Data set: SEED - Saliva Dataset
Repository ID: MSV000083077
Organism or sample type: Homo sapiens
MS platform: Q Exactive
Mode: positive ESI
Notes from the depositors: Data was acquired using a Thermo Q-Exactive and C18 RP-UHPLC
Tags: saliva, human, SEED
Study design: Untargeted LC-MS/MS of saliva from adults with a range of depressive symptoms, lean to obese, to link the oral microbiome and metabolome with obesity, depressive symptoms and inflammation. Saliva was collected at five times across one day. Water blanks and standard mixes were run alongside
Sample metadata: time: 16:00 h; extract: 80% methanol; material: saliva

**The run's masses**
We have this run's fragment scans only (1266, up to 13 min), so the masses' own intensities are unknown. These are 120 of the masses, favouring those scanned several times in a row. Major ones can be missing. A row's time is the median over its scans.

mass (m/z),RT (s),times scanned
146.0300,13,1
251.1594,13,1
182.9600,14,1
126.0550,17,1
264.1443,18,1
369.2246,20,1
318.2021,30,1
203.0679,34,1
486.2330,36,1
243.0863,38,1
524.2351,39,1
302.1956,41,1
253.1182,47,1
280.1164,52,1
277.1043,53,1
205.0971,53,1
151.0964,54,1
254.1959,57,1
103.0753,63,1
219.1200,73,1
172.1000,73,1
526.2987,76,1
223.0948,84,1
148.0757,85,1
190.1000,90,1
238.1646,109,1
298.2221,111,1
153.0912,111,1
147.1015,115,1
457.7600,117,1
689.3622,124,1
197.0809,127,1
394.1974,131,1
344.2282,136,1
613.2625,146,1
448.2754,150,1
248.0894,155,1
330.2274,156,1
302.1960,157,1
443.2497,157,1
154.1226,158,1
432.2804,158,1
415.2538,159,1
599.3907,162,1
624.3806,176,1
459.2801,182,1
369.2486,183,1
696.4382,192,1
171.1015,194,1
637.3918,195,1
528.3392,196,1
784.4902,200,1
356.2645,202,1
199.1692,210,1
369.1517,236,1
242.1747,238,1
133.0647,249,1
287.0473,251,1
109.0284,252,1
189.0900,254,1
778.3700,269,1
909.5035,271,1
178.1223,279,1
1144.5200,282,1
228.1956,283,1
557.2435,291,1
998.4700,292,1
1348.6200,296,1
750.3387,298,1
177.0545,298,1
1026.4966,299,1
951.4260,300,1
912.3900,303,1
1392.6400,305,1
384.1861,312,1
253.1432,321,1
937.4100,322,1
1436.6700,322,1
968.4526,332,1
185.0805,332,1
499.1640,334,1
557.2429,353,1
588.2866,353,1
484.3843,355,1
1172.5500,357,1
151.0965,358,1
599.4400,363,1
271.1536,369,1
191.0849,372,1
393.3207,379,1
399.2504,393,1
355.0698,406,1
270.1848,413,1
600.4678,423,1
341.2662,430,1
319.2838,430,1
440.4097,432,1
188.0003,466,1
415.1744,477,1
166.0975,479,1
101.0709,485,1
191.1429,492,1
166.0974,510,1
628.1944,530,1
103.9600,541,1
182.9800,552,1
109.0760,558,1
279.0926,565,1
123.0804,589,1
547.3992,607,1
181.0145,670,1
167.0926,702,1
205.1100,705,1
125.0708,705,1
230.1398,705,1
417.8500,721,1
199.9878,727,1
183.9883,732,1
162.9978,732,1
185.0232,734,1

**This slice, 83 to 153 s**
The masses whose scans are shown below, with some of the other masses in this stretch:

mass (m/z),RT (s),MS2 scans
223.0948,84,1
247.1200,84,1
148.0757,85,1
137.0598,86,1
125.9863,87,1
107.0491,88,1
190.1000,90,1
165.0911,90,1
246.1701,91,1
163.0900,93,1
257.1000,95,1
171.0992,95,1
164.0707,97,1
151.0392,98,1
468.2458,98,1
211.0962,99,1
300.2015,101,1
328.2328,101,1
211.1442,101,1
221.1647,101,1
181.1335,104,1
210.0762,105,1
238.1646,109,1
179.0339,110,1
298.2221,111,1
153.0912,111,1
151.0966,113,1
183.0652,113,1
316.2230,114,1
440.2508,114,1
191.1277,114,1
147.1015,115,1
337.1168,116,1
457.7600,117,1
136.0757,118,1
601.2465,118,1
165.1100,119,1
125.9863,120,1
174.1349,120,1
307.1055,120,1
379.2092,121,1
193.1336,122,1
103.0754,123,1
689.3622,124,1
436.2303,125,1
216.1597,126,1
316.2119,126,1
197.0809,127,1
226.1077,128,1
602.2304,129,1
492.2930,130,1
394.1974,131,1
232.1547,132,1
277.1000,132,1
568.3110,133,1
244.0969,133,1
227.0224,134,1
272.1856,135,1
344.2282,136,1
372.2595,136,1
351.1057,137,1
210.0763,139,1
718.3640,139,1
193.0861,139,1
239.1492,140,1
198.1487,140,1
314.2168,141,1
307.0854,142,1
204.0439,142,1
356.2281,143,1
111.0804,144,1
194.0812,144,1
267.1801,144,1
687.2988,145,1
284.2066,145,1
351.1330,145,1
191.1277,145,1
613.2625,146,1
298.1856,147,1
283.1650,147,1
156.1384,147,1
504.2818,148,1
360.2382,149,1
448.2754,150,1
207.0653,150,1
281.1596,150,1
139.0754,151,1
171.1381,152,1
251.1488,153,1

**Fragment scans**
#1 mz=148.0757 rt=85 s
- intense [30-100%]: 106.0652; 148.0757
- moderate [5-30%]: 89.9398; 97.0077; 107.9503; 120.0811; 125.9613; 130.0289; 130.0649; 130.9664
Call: Composition C9H10NO+; not identified further.

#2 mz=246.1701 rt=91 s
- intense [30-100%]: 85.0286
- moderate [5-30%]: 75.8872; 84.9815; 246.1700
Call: Composition C12H24NO4+; not identified further.
Peaks: 85.0286 C4H5O2+; 246.1700 C12H24NO4+ (precursor)

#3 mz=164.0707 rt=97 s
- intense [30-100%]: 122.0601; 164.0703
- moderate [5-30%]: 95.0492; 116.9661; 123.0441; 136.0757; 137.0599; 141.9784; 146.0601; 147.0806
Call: Composition C9H10NO2+; not identified further.
Peaks: 95.0492 C6H7O+ loss of C3H3NO; 122.0601 C7H8NO+ loss of C2H2O; 123.0441 C7H7O2+ loss of C2H3N; 136.0757 C8H10NO+ loss of CO; 137.0599 C8H9O2+ loss of HCN; 146.0601 C9H8NO+ loss of H2O; 164.0703 C9H10NO2+ (precursor)

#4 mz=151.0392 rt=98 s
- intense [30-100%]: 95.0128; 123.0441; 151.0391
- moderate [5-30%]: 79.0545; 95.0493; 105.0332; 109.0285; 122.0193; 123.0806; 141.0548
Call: Composition C8H7O3+; not identified further.
Peaks: 79.0545 C6H7+ loss of C2O3; 95.0128 C5H3O2+ loss of C3H4O; 95.0493 C6H7O+ loss of C2O2; 105.0332 C7H5O+ loss of CH2O2; 109.0285 C6H5O2+ loss of C2H2O; 123.0441 C7H7O2+ loss of CO; 151.0391 C8H7O3+ (precursor)

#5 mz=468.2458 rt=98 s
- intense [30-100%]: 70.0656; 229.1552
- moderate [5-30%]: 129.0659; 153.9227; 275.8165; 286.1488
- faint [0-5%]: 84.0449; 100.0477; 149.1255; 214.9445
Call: Ion C21H34N5O7+, likely [M+H]+ of C21H33N5O7; structure open.
Ranked candidates for C21H33N5O7 [M+H]+: 0.20 CC(C)CC(NC(=O)C1CCCN1C(=O)C(CCC(N)=O)NC(=O)C1CCC(=O)N1)C(=O)O; 0.06 CCC(C)C(NC(=O)C1CCCN1C(=O)C(CCC(N)=O)NC(=O)C1CCC(=O)N1)C(=O)O (in silico); 0.74 none of these
Peaks: 70.0656 C4H8N+; 84.0449 C4H6NO+; 129.0659 C5H9N2O2+; 229.1552 C11H21N2O3+

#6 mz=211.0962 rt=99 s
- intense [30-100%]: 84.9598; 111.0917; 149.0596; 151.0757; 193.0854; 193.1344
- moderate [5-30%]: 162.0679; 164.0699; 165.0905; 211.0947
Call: Ion C11H15O4+, likely [M+H]+ of C11H14O4; structure open.
Ranked candidates for C11H14O4 [M+H]+: 0.44 COc1ccc(CCC(=O)O)cc1OC; 0.56 none of these
Peaks: 149.0596 C9H9O2+ loss of C2H6O2; 151.0757 C9H11O2+ loss of C2H4O2; 162.0679 C10H10O2+•; 165.0905 C10H13O2+ loss of CH2O2; 193.0854 C11H13O3+ loss of H2O; 211.0947 C11H15O4+ (precursor)

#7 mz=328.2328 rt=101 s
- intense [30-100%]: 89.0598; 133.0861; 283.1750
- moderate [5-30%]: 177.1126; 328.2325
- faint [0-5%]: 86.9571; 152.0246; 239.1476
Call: Tentatively CCOCCOCCOCCOCCOCCOCCO (C14H30O7, [M+NH4]+). Class: Organooxygen compounds.
Ranked candidates for C14H30O7 [M+NH4]+: 0.63 CCOCCOCCOCCOCCOCCOCCO; 0.37 none of these
Peaks: 89.0598 C4H9O2+; 133.0861 C6H13O3+; 177.1126 C8H17O4+; 283.1750 C12H27O7+ loss of C2H7N; 328.2325 C14H34NO7+ (precursor)

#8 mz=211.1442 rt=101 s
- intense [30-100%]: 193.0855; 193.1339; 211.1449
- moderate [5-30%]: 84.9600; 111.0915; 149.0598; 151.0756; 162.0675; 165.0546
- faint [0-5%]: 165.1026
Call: Composition C11H19N2O2+; not identified further.
Peaks: 111.0915 C6H11N2+; 151.0756 C9H11O2+ loss of C2H8N2; 165.1026 C9H13N2O+ loss of C2H6O; 193.1339 C11H17N2O+ loss of H2O; 211.1449 C11H19N2O2+ (precursor)

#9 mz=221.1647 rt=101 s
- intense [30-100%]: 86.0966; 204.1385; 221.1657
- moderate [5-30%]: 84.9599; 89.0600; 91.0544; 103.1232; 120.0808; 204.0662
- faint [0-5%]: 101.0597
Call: Ion C13H21N2O+, likely [M+H]+ of C13H20N2O; structure open. Class: Benzene and substituted derivatives.
Ranked candidates for C13H20N2O [M+H]+: 0.23 N-(5-aminopentyl)-2-phenylacetamide, NCCCCCNC(=O)Cc1ccccc1 (in silico); 0.77 none of these
Peaks: 86.0966 C5H12N+; 91.0544 C7H7+; 103.1232 C5H15N2+; 120.0808 C8H10N+; 204.1385 C13H18NO+ loss of NH3; 221.1657 C13H21N2O+ (precursor)

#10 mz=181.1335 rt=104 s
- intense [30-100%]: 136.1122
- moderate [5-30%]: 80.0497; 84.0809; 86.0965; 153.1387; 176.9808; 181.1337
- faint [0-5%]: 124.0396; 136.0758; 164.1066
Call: Ion C10H17N2O+, likely [M+H]+ of C10H16N2O; structure open.
Ranked candidates for C10H16N2O [M+H]+: 0.19 NCCCCCn1cccc1C=O (in silico); 0.81 none of these
Peaks: 80.0497 C5H6N+; 84.0809 C5H10N+ loss of C5H7NO; 86.0965 C5H12N+ loss of C5H5NO; 136.0758 C8H10NO+ loss of C2H7N; 136.1122 C9H14N+ loss of CH3NO; 153.1387 C9H17N2+ loss of CO; 181.1337 C10H17N2O+ (precursor)

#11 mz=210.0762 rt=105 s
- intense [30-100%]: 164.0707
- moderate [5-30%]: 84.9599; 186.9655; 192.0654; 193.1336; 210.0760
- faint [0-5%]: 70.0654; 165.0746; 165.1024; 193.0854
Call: Ion C10H12NO4+, likely [M+H]+ of C10H11NO4; structure open.
Peaks: 164.0707 C9H10NO2+ loss of CH2O2; 192.0654 C10H10NO3+ loss of H2O; 210.0760 C10H12NO4+ (precursor)

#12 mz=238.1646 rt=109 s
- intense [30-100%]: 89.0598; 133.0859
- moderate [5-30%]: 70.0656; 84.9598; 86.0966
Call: Ion C10H24NO5+, likely [M+NH4]+ of C10H20O5; structure open. Class: Organooxygen compounds.
Ranked candidates: 0.46 15-Crown-5, C1COCCOCCOCCOCCO1 as [M+NH4]+; 0.07 1,2,5,8,11-pentaoxacyclopentadecane, C1CCOOCCOCCOCCOC1 as [M+NH4]+; 0.03 2-[2-[2-[2-(2-aminoethoxy)ethoxy]ethoxy]ethoxy]ethanol, NCCOCCOCCOCCOCCO as [M+H]+; 0.03 2-(1,4,7,10-tetraoxacyclododec-2-yl)ethanol, OCCC1COCCOCCOCCO1 as [M+NH4]+; 0.41 none of these
Peaks: 89.0598 C4H9O2+; 133.0859 C6H13O3+

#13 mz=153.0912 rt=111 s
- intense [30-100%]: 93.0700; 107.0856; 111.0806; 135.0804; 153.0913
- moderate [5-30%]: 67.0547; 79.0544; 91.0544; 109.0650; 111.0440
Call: Composition C9H13O2+; not identified further.
Peaks: 67.0547 C5H7+ loss of C4H6O2; 79.0544 C6H7+ loss of C3H6O2; 91.0544 C7H7+ loss of C2H6O2; 93.0700 C7H9+ loss of C2H4O2; 107.0856 C8H11+ loss of CH2O2; 109.0650 C7H9O+ loss of C2H4O; 111.0440 C6H7O2+ loss of C3H6; 111.0806 C7H11O+ loss of C2H2O; 135.0804 C9H11O+ loss of H2O; 153.0913 C9H13O2+ (precursor)

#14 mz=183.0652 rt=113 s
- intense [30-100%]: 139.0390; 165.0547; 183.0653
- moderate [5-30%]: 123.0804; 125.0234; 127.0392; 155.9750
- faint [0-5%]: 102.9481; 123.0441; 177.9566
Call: Ion C9H11O4+, likely [M+H]+ of C9H10O4; structure open.
Ranked candidates for C9H10O4 [M+H]+: 0.04 2-(hydroxymethyl)-2,3-dihydro-1,4-benzodioxin-6-ol, OCC1COc2cc(O)ccc2O1; 0.03 3-(2,4,6-trihydroxyphenyl)propanal, O=CCCc1c(O)cc(O)cc1O; 0.03 3,4-dihydro-2H-chromene-3,5,7-triol, Oc1cc(O)c2c(c1)OCC(O)C2; 0.90 none of these
Peaks: 125.0234 C6H5O3+ loss of C3H6O; 127.0392 C6H7O3+ loss of C3H4O; 139.0390 C7H7O3+ loss of C2H4O; 165.0547 C9H9O3+ loss of H2O; 183.0653 C9H11O4+ (precursor)

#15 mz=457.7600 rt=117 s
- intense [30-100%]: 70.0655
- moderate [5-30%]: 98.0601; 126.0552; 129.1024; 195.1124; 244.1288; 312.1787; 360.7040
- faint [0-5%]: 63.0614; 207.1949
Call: Low-mass fragments fit 129.1024 C6H13N2O+, 126.0552 C6H8NO2+, 98.0601 C5H8NO+, 70.0655 C4H8N+.

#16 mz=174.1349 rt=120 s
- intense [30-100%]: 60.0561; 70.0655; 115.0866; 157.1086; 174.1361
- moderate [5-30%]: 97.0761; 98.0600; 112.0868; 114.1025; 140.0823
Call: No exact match. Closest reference: Arginine, N=C(N)NCCCC(N)C(=O)O ([M+H]+ 175.1190), shifted by -0.9840 (+HN -O). So [M+H]+ of C6H15N5O. Suggests O replaced by NH (such as acid to amide). The formula is firmer than the structure.
Peaks: 70.0655 C4H8N+; 97.0761 C5H9N2+ loss of CH7N3O; 112.0868 C5H10N3+ loss of CH6N2O; 114.1025 C5H12N3+ loss of CH4N2O; 115.0866 C5H11N2O+ loss of CH5N3; 157.1086 C6H13N4O+ loss of NH3; 174.1361 C6H16N5O+ (precursor)

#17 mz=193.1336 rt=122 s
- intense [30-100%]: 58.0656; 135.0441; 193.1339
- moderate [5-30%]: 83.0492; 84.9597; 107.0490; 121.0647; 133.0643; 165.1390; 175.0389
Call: Ion formula probably C11H17N2O+. This ion alone may not settle the call.

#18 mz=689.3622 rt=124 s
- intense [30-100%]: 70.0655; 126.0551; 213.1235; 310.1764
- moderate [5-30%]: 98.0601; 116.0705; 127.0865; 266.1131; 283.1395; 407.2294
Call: Ion formula probably C32H49N8O9+. The call may need more than this one scan.
Peaks: 70.0655 C4H8N+; 98.0601 C5H8NO+; 116.0705 C5H10NO2+; 126.0551 C6H8NO2+; 127.0865 C6H11N2O+; 213.1235 C10H17N2O3+; 266.1131 C12H16N3O4+

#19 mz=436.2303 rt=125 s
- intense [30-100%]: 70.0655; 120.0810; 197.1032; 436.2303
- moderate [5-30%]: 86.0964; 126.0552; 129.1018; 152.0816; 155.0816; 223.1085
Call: Ion C19H30N7O5+, likely [M+H]+ of C19H29N7O5; structure open. Class: Polypeptides.
Peaks: 70.0655 C4H8N+; 86.0964 C5H12N+; 120.0810 C8H10N+; 126.0552 C6H8NO2+; 129.1018 C6H13N2O+; 152.0816 C7H10N3O+; 155.0816 C7H11N2O2+; 197.1032 C8H13N4O2+; 223.1085 C11H15N2O3+; 436.2303 C19H30N7O5+ (precursor)

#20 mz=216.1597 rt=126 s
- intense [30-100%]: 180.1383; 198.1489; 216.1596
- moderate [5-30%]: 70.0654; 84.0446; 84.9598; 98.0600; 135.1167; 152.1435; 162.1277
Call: Ion C11H22NO3+, likely [M+H]+ of C11H21NO3; structure open.
Peaks: 70.0654 C4H8N+; 84.0446 C4H6NO+; 98.0600 C5H8NO+; 135.1167 C10H15+; 152.1435 C10H18N+ loss of CH2O2 + H2O; 162.1277 C11H16N+ loss of 3 H2O; 180.1383 C11H18NO+ loss of 2 H2O; 198.1489 C11H20NO2+ loss of H2O; 216.1596 C11H22NO3+ (precursor)

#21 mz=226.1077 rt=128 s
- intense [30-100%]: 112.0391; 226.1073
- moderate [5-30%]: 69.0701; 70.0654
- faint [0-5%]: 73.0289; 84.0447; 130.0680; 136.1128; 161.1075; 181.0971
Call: Ion formula probably C11H16NO4+.
Peaks: 69.0701 C5H9+; 70.0654 C4H8N+; 73.0289 C3H5O2+; 84.0447 C4H6NO+; 112.0391 C5H6NO2+; 136.1128 C9H14N+ loss of C2H2O4; 226.1073 C11H16NO4+ (precursor)

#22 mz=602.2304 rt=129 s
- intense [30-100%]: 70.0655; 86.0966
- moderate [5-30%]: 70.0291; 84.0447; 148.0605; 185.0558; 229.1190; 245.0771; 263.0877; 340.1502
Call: Ion C24H36N5O13+, likely [M+H]+ of C24H35N5O13; structure open. Class: Polypeptides.
Peaks: 70.0291 C3H4NO+; 70.0655 C4H8N+; 84.0447 C4H6NO+; 86.0966 C5H12N+; 148.0605 C5H10NO4+; 185.0558 C7H9N2O4+; 229.1190 C10H17N2O4+; 245.0771 C9H13N2O6+; 263.0877 C9H15N2O7+; 340.1502 C15H22N3O6+

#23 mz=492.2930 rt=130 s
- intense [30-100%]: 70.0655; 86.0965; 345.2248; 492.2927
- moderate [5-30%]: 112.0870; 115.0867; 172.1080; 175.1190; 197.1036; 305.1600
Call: Ion C23H38N7O5+, likely [M+H]+ of C23H37N7O5; structure open. Class: Polypeptides.
Ranked candidates for C23H37N7O5 [M+H]+: 0.17 CCC(C)C(N)C(=O)NCC(=O)NC(CCCNC(=N)N)C(=O)NC(Cc1ccccc1)C(=O)O (in silico); 0.83 none of these
Peaks: 70.0655 C4H8N+; 86.0965 C5H12N+; 112.0870 C5H10N3+; 115.0867 C5H11N2O+; 172.1080 C7H14N3O2+; 175.1190 C6H15N4O2+; 197.1036 C8H13N4O2+; 305.1600 C15H21N4O3+; 345.2248 C14H29N6O4+; 492.2927 C23H38N7O5+ (precursor)

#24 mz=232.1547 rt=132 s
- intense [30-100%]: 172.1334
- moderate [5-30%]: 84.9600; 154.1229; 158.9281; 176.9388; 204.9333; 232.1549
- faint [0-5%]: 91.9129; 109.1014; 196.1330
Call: Composition C11H22NO4+; not identified further.
Peaks: 109.1014 C8H13+; 154.1229 C9H16NO+ loss of C2H6O3; 172.1334 C9H18NO2+ loss of C2H4O2; 232.1549 C11H22NO4+ (precursor)

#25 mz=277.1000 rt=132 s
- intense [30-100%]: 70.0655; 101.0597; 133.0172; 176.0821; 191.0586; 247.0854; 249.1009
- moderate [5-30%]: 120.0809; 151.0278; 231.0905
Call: Low-mass fragments fit 120.0809 C8H10N+, 70.0655 C4H8N+.

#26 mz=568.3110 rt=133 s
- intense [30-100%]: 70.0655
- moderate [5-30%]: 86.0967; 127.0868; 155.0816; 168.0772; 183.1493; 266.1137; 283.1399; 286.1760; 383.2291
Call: Ion C25H42N7O8+, likely [M+H]+ of C25H41N7O8; structure open. Class: Polypeptides.
Peaks: 70.0655 C4H8N+; 86.0967 C5H12N+; 127.0868 C6H11N2O+; 155.0816 C7H11N2O2+; 168.0772 C7H10N3O2+; 183.1493 C10H19N2O+; 286.1760 C13H24N3O4+; 383.2291 C18H31N4O5+

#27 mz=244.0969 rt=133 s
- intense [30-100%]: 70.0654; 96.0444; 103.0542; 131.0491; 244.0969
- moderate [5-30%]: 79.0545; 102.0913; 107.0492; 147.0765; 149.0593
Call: Ion formula probably C14H14NO3+.
Peaks: 70.0654 C4H8N+; 79.0545 C6H7+; 96.0444 C5H6NO+; 103.0542 C8H7+; 107.0492 C7H7O+; 131.0491 C9H7O+; 149.0593 C9H9O2+ loss of C5H5NO; 244.0969 C14H14NO3+ (precursor)

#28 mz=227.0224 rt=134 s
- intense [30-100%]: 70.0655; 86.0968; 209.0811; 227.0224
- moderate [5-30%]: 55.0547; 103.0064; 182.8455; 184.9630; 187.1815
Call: Low-mass fragments fit 55.0547 C4H7+.

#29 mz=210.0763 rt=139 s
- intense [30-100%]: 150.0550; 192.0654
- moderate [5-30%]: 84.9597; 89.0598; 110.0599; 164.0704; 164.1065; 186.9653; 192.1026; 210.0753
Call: Ion C10H12NO4+, likely [M+H]+ of C10H11NO4; structure open.
Peaks: 89.0598 C4H9O2+; 110.0599 C6H8NO+; 150.0550 C8H8NO2+ loss of C2H4O2; 164.0704 C9H10NO2+ loss of CH2O2; 192.0654 C10H10NO3+ loss of H2O; 210.0753 C10H12NO4+ (precursor)

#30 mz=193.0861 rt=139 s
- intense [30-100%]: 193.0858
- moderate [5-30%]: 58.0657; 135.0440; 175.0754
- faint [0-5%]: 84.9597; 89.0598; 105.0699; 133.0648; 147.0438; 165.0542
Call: Composition C11H13O3+; not identified further.
Peaks: 105.0699 C8H9+ loss of C3H4O3; 133.0648 C9H9O+ loss of C2H4O2; 135.0440 C8H7O2+ loss of C3H6O; 147.0438 C9H7O2+ loss of C2H6O; 165.0542 C9H9O3+ loss of C2H4; 175.0754 C11H11O2+ loss of H2O; 193.0858 C11H13O3+ (precursor)

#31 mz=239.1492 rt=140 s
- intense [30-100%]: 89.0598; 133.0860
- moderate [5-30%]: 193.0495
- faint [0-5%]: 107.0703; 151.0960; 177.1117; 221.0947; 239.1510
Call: Likely pentaethylene glycol, OCCOCCOCCOCCOCCO or a close isomer (C10H22O6, [M+H]+). Class: Organooxygen compounds.
Ranked candidates for C10H22O6 [M+H]+: 0.45 pentaethylene glycol, OCCOCCOCCOCCOCCO; 0.55 none of these
Peaks: 89.0598 C4H9O2+; 133.0860 C6H13O3+; 239.1510 C10H23O6+ (precursor)

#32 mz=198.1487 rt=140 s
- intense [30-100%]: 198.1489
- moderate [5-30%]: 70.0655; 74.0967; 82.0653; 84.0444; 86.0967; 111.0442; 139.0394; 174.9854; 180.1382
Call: Composition C11H20NO2+; not identified further.
Peaks: 70.0655 C4H8N+; 74.0967 C4H12N+; 82.0653 C5H8N+; 84.0444 C4H6NO+; 86.0967 C5H12N+; 111.0442 C6H7O2+ loss of C5H13N; 180.1382 C11H18NO+ loss of H2O; 198.1489 C11H20NO2+ (precursor)

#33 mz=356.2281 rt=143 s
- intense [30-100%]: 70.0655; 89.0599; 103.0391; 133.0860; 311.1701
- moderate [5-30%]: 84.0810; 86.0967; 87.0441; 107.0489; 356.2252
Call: Composition C15H34NO8+; not identified further.
Peaks: 87.0441 C4H7O2+; 89.0599 C4H9O2+; 103.0391 C4H7O3+; 107.0489 C7H7O+; 133.0860 C6H13O3+; 311.1701 C13H27O8+ loss of C2H7N; 356.2252 C15H34NO8+ (precursor)

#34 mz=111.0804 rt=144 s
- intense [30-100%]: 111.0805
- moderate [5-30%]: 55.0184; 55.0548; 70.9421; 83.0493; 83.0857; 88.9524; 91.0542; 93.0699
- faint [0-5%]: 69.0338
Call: Composition C7H11O+; not identified further.
Peaks: 55.0184 C3H3O+ loss of C4H8; 55.0548 C4H7+ loss of C3H4O; 69.0338 C4H5O+ loss of C3H6; 83.0493 C5H7O+ loss of C2H4; 83.0857 C6H11+ loss of CO; 93.0699 C7H9+ loss of H2O; 111.0805 C7H11O+ (precursor)

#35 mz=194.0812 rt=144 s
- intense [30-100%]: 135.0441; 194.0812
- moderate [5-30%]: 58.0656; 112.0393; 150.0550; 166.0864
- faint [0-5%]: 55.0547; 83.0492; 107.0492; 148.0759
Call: Composition C10H12NO3+; not identified further.
Ranked candidates for C10H11NO3 [M+H]+: 0.21 Phenylacetylglycine, O=C(O)CNC(=O)Cc1ccccc1; 0.79 none of these
Peaks: 58.0656 C3H8N+; 107.0492 C7H7O+ loss of C3H5NO2; 112.0393 C5H6NO2+ loss of C5H6O; 135.0441 C8H7O2+ loss of C2H5NO; 148.0759 C9H10NO+ loss of CH2O2; 150.0550 C8H8NO2+ loss of C2H4O; 166.0864 C9H12NO2+ loss of CO; 194.0812 C10H12NO3+ (precursor)

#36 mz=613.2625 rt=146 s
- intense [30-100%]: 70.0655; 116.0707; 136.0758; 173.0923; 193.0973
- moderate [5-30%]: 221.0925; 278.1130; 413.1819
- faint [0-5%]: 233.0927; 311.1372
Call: Ion C29H37N6O9+, likely [M+H]+ of C29H36N6O9; structure open. Class: Polypeptides.
Ranked candidates for C29H36N6O9 [M+H]+: 0.09 NC(Cc1ccc(O)cc1)C(=O)NCC(=O)NCC(=O)NC(Cc1ccc(O)cc1)C(=O)NCC(=O)N1CCCC1C(=O)O (in silico); 0.06 NCC(=O)NC(Cc1ccc(O)cc1)C(=O)NCC(=O)NC(Cc1ccc(O)cc1)C(=O)NCC(=O)N1CCCC1C(=O)O (in silico); 0.85 none of these
Peaks: 70.0655 C4H8N+; 116.0707 C5H10NO2+; 136.0758 C8H10NO+; 173.0923 C7H13N2O3+; 193.0973 C10H13N2O2+; 221.0925 C11H13N2O3+; 233.0927 C12H13N2O3+; 278.1130 C13H16N3O4+

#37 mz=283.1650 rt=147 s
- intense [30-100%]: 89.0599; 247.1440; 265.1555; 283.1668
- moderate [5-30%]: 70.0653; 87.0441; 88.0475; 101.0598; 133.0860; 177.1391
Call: Ion C14H23N2O4+, likely [M+H]+ of C14H22N2O4; structure open.
Peaks: 70.0653 C4H8N+; 87.0441 C4H7O2+; 101.0598 C5H9O2+; 177.1391 C11H17N2+; 247.1440 C14H19N2O2+ loss of 2 H2O; 265.1555 C14H21N2O3+ loss of H2O; 283.1668 C14H23N2O4+ (precursor)

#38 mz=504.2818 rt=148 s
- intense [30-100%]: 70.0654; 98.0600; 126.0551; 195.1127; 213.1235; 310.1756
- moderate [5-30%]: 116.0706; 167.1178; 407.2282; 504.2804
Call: Ion C25H38N5O6+, likely [M+H]+ of C25H37N5O6; structure open.
Ranked candidates for C25H37N5O6 [M+H]+: 0.54 O=C(O)C1CCCN1C(=O)C1CCCN1C(=O)C1CCCN1C(=O)C1CCCN1C(=O)C1CCCN1; 0.46 none of these
Peaks: 70.0654 C4H8N+; 98.0600 C5H8NO+; 116.0706 C5H10NO2+; 126.0551 C6H8NO2+; 167.1178 C9H15N2O+; 195.1127 C10H15N2O2+; 213.1235 C10H17N2O3+; 310.1756 C15H24N3O4+; 407.2282 C20H31N4O5+ loss of C5H7NO; 504.2804 C25H38N5O6+ (precursor)

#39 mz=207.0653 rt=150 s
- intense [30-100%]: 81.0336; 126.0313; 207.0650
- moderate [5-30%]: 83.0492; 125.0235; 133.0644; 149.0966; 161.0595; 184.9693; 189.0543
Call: Composition C11H11O4+; not identified further.
Peaks: 81.0336 C5H5O+; 83.0492 C5H7O+; 125.0235 C6H5O3+ loss of C5H6O; 126.0313 C6H6O3+•; 133.0644 C9H9O+ loss of C2H2O3; 161.0595 C10H9O2+ loss of CH2O2; 189.0543 C11H9O3+ loss of H2O; 207.0650 C11H11O4+ (precursor)

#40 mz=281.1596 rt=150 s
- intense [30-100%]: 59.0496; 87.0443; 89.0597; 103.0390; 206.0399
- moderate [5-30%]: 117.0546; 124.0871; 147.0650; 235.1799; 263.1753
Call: Ion C12H25O7+, likely [M+H]+ of C12H24O7; structure open. Class: Carboxylic acids and derivatives.
Ranked candidates for C12H24O7 [M+H]+: 0.21 COCCOCCOCCOCCOCC(=O)OC; 0.06 COCCOCCOCCOCC(=O)OCCOC (in silico); 0.73 none of these
Peaks: 59.0496 C3H7O+; 87.0443 C4H7O2+; 89.0597 C4H9O2+; 103.0390 C4H7O3+; 117.0546 C5H9O3+; 147.0650 C6H11O4+

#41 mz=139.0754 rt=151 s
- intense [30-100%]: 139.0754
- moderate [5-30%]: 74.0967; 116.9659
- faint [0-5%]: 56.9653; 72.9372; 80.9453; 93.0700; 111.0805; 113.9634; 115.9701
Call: Ion formula probably C8H11O2+. A better scan would help confirm this.

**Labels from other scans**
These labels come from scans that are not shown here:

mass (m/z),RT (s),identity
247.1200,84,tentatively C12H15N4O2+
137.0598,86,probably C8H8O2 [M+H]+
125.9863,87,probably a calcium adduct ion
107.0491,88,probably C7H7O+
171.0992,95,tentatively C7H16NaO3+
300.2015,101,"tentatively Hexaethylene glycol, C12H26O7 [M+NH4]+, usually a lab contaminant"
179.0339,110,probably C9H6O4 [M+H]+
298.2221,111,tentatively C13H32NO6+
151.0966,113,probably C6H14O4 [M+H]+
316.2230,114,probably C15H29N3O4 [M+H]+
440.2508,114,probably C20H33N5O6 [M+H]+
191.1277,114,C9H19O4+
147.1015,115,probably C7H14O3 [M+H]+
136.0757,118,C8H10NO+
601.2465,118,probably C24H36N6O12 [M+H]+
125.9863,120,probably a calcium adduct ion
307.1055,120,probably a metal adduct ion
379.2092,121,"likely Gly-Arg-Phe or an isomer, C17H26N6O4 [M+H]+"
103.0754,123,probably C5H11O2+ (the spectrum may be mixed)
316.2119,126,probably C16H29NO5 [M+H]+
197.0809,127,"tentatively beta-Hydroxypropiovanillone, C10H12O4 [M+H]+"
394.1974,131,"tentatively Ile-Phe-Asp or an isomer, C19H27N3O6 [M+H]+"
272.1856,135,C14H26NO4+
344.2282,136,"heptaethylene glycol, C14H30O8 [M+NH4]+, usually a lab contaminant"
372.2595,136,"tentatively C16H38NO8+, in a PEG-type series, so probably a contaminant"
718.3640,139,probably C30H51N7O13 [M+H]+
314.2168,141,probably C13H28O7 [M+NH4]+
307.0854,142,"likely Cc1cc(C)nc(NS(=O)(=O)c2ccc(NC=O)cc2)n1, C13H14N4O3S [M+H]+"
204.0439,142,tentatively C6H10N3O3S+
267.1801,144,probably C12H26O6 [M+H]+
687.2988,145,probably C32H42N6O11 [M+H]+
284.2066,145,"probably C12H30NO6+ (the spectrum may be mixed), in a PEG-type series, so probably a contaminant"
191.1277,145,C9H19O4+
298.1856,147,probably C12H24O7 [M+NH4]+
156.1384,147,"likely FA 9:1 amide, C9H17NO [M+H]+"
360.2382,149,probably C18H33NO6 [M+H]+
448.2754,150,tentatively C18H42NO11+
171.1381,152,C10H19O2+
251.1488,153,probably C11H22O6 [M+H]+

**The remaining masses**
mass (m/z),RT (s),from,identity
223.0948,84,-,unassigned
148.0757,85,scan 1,probably C9H10NO+
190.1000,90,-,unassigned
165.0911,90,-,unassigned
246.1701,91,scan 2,C12H24NO4+
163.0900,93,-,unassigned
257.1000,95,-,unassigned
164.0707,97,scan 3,C9H10NO2+
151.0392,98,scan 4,C8H7O3+
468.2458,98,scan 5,probably C21H33N5O7 [M+H]+
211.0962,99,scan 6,probably C11H14O4 [M+H]+
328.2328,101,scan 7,"tentatively CCOCCOCCOCCOCCOCCOCCO, C14H30O7 [M+NH4]+, usually a lab contaminant"
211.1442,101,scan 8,C11H19N2O2+
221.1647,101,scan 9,probably C13H20N2O [M+H]+
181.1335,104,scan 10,probably C10H16N2O [M+H]+
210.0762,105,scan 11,probably C10H11NO4 [M+H]+
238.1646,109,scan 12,probably C10H20O5 [M+NH4]+
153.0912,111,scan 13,C9H13O2+
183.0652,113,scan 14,probably C9H10O4 [M+H]+
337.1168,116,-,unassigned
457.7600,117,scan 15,unassigned
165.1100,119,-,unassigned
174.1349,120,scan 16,probably C6H15N5O [M+H]+
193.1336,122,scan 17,tentatively C11H17N2O+
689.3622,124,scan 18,tentatively C32H49N8O9+
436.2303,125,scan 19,probably C19H29N7O5 [M+H]+
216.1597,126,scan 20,probably C11H21NO3 [M+H]+
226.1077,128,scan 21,tentatively C11H16NO4+
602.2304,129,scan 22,probably C24H35N5O13 [M+H]+
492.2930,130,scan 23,probably C23H37N7O5 [M+H]+
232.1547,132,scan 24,C11H22NO4+
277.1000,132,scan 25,unassigned
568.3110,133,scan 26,probably C25H41N7O8 [M+H]+
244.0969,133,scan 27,tentatively C14H14NO3+
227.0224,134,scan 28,unassigned
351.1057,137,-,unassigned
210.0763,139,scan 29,probably C10H11NO4 [M+H]+
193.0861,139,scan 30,C11H13O3+
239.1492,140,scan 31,"likely pentaethylene glycol or an isomer, C10H22O6 [M+H]+, usually a lab contaminant"
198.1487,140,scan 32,C11H20NO2+
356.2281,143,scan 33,C15H34NO8+
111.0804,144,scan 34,C7H11O+
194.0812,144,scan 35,C10H12NO3+
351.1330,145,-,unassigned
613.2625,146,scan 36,probably C29H36N6O9 [M+H]+
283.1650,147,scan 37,probably C14H22N2O4 [M+H]+
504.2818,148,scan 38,probably C25H37N5O6 [M+H]+
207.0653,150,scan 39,C11H11O4+
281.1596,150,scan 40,probably C12H24O7 [M+H]+
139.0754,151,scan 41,tentatively C8H11O2+